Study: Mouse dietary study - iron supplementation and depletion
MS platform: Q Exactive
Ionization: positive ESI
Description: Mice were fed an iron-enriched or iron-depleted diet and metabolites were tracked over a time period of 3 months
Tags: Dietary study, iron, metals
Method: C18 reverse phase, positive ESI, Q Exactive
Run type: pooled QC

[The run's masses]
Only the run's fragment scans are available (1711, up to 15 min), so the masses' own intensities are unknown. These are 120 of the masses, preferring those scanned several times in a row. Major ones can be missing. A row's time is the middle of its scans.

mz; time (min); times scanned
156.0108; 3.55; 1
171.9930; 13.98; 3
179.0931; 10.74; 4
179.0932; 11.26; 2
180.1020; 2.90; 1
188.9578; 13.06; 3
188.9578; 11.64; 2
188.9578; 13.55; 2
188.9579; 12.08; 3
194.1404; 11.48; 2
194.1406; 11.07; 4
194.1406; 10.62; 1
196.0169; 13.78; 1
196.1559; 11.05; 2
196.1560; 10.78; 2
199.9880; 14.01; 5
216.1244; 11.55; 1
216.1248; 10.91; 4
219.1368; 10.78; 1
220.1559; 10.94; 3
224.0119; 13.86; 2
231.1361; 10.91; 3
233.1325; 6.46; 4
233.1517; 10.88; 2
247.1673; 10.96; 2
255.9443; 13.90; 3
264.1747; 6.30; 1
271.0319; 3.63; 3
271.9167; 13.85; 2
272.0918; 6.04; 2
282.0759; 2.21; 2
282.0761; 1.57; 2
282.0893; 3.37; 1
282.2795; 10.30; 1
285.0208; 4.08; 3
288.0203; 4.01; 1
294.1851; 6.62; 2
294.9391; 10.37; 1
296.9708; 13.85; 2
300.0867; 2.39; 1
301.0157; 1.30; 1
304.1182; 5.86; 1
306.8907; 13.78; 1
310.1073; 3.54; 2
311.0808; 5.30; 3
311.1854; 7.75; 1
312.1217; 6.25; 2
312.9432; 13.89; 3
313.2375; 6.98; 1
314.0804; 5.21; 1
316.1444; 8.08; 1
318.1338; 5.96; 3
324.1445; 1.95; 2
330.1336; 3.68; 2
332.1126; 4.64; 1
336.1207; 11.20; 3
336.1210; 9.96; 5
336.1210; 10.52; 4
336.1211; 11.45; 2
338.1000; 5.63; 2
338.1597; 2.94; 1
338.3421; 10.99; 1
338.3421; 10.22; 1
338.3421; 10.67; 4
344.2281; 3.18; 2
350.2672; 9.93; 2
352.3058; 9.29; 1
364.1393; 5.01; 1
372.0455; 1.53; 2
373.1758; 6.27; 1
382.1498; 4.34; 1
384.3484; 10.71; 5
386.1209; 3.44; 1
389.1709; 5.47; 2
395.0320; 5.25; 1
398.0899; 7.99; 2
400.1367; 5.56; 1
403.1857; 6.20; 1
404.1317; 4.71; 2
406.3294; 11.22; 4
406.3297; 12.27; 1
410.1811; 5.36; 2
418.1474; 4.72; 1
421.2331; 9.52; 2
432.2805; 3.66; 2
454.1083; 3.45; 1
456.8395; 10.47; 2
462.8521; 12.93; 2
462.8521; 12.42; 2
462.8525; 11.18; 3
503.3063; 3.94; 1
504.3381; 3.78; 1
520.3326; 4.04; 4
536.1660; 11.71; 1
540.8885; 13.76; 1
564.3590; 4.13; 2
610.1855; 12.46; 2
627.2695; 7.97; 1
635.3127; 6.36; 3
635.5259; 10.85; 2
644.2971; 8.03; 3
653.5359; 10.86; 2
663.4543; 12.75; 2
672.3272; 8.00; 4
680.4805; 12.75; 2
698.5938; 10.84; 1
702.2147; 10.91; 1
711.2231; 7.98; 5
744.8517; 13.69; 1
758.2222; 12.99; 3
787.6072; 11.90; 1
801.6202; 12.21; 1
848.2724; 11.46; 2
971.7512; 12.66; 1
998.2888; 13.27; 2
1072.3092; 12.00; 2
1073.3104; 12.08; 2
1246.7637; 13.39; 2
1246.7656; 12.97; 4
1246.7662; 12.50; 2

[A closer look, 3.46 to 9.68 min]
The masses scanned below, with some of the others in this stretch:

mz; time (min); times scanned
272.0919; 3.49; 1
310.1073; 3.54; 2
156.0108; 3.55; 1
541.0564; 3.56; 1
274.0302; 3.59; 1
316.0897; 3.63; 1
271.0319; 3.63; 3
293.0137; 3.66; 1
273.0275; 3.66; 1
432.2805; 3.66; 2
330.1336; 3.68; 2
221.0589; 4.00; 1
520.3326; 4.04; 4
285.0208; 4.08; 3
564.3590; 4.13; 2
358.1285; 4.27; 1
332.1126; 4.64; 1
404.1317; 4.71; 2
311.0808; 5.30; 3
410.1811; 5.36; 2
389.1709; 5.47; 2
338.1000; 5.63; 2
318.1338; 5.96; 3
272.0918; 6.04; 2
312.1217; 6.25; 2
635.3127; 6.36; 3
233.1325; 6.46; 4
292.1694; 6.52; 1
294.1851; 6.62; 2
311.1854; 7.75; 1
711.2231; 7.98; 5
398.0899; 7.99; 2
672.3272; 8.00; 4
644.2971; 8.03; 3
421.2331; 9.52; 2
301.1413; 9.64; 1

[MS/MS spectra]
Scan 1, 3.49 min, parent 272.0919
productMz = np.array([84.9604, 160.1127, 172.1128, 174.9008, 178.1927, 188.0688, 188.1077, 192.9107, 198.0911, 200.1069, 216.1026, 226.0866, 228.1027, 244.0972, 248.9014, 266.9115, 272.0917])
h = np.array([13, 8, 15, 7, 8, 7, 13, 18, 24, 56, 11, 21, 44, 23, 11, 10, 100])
Likely formula C15H13NO4 ([M+H]+, ion C15H14NO4+). Confidence 0.75.
Peaks:
172.1128: C12H14N+ (C3O4 lost)
188.1077: C12H14NO+ (C3O3 lost)
198.0911: C13H12NO+ (C2H2O3 lost)
200.1069: C13H14NO+ (C2O3 lost)
216.1026: C13H14NO2+ (C2O2 lost)
226.0866: C14H12NO2+ (CH2O2 lost)
228.1027: C14H14NO2+ (CO2 lost)
244.0972: C14H14NO3+ (CO lost)
272.0917: C15H14NO4+ precursor

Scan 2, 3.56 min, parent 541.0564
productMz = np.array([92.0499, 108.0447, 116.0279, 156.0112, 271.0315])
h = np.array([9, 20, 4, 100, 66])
The ion at 271.0315 would be the monomer if this is a proton-bound dimer. Fragments with one fitting formula: 108.0447 C6H6NO+, 92.0499 C6H6N+.

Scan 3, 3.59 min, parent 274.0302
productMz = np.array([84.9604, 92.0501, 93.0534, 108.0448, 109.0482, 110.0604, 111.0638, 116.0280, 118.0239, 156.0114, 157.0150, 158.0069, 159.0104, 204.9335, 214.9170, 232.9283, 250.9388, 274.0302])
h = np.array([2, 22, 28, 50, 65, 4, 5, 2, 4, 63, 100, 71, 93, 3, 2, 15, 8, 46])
Fragments with one fitting formula: 108.0448 C6H6NO+, 92.0501 C6H6N+.

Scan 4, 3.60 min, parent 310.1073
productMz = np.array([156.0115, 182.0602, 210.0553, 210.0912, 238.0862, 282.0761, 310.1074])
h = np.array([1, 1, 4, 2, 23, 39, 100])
Ion formula probably C18H16NO4+. Confidence 0.58.
Peaks:
210.0553: C13H8NO2+
210.0912: C14H12NO+
238.0862: C15H12NO2+ (C3H4O2 lost)
282.0761: C16H12NO4+ (C2H4 lost)
310.1074: C18H16NO4+ precursor

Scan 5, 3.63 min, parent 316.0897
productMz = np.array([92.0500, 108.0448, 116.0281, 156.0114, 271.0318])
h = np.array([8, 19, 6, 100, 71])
Precursor loses C2H7N to 271.0318. Fragments with one fitting formula: 108.0448 C6H6NO+, 92.0500 C6H6N+.

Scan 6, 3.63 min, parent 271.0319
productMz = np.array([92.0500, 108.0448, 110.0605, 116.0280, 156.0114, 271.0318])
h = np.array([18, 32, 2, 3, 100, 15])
C9H10N4O2S2, seen as [M+H]+. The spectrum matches sulfamethizole, Cc1nnc(NS(=O)(=O)c2ccc(N)cc2)s1 (MSI level 2).
Peaks:
92.0500: C6H6N+ from *c1ccc(N)cc1
108.0448: C6H6NO+
110.0605: C6H8NO+
116.0280: C3H6N3S+
156.0114: C6H6NO2S+ from *S(=O)(=O)c1ccc(N)cc1
271.0318: C9H11N4O2S2+ precursor

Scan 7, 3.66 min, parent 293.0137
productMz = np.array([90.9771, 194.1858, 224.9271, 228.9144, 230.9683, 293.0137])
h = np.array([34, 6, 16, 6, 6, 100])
Appears at about the same time as scan 6, and together they fit one molecule, C9H10N4O2S2, as [M+H]+ there and [M+Na]+ here. That would make the ion C9H10N4NaO2S2+.

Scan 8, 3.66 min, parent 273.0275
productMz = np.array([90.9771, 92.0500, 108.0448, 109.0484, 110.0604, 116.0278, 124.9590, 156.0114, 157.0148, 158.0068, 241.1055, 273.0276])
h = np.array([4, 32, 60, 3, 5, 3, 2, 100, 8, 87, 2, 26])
Fragments with one fitting formula: 110.0604 C6H8NO+, 108.0448 C6H6NO+, 92.0500 C6H6N+.

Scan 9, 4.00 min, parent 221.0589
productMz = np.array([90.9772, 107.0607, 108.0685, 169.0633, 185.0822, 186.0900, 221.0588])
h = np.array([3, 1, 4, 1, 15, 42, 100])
Likely formula C10H9ClN4 ([M+H]+, ion C10H10ClN4+). Confidence 0.76.
Peaks:
108.0685: C6H8N2+•
185.0822: C10H9N4+ (HCl lost)
186.0900: C10H10N4+•
221.0588: C10H10ClN4+ precursor
Chance of each structure for C10H9ClN4 [M+H]+:
4-N-(6-chloropyridazin-3-yl)benzene-1,4-diamine, Nc1ccc(Nc2ccc(Cl)nn2)cc1: 22%
Nc1ccc(Nc2nccc(Cl)n2)cc1 (in silico): 3%
other: 75%

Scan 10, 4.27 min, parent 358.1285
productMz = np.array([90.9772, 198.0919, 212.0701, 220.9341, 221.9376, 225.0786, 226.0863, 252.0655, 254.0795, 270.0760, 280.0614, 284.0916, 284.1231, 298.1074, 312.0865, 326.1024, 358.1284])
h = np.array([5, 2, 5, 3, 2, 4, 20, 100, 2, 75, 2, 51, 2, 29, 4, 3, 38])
Likely formula C19H19NO6 ([M+H]+, ion C19H20NO6+). Confidence 0.87.
Peaks:
226.0863: C14H12NO2+
252.0655: C15H10NO3+
270.0760: C15H12NO4+ (C4H8O2 lost)
284.0916: C16H14NO4+ (C3H6O2 lost)
298.1074: C17H16NO4+ (C2H4O2 lost)
358.1284: C19H20NO6+ precursor

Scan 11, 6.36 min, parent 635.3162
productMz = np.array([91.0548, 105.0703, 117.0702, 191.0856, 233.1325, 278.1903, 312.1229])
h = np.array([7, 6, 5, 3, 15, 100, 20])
Fragments with one fitting formula: 117.0702 C9H9+, 105.0703 C8H9+, 91.0548 C7H7+.

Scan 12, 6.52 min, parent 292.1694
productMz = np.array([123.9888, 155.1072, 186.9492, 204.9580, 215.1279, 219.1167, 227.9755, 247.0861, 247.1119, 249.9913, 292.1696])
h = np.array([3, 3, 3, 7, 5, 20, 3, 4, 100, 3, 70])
Ion formula probably C20H22NO+. Confidence 0.82.
Peaks:
219.1167: C17H15+ (C3H7NO lost)
247.1119: C18H15O+ (C2H7N lost)
292.1696: C20H22NO+ precursor

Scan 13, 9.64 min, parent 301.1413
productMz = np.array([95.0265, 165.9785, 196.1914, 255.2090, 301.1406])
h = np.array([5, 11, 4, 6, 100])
Ion formula probably C16H22NaO4+.

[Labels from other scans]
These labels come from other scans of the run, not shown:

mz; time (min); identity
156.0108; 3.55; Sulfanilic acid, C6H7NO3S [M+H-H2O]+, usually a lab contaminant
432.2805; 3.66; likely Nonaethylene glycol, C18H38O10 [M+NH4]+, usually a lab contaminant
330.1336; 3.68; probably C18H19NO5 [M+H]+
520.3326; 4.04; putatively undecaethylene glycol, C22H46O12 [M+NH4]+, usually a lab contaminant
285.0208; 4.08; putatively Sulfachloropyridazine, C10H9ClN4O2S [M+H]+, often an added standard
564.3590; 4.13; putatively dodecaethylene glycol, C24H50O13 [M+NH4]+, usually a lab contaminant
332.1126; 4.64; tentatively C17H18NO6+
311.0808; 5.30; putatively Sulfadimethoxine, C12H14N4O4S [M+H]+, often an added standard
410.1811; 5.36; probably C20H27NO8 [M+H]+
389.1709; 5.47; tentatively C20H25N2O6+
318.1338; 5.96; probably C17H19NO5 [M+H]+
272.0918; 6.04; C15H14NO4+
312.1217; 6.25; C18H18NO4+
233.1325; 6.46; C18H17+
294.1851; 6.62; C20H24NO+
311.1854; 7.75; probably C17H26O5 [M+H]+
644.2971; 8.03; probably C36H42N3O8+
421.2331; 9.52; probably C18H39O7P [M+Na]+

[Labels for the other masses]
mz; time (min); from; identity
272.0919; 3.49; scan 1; probably C15H13NO4 [M+H]+
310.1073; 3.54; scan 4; tentatively C18H16NO4+
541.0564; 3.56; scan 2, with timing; probably [2M+H]+ of the molecule that gives 271.0319 (putatively sulfamethizole), often an added standard
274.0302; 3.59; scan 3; unassigned
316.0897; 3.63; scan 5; unassigned
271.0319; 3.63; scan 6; putatively sulfamethizole, C9H10N4O2S2 [M+H]+, often an added standard
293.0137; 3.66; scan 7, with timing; probably [M+Na]+ of the molecule that gives 271.0319 (putatively sulfamethizole), often an added standard
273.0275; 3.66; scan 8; unassigned
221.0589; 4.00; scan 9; probably C10H9ClN4 [M+H]+
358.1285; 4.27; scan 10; probably C19H19NO6 [M+H]+
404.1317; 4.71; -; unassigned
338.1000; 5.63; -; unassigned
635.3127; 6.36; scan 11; unassigned
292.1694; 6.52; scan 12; tentatively C20H22NO+
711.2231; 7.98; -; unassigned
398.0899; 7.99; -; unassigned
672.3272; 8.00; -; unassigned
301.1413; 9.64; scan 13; tentatively C16H22NaO4+

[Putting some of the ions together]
- At 3.63 min, 3 masses probably come from one molecule, putatively sulfamethizole (C9H10N4O2S2), often an added standard: 271.0319 [M+H]+, 293.0137 [M+Na]+ and 541.0564 [2M+H]+.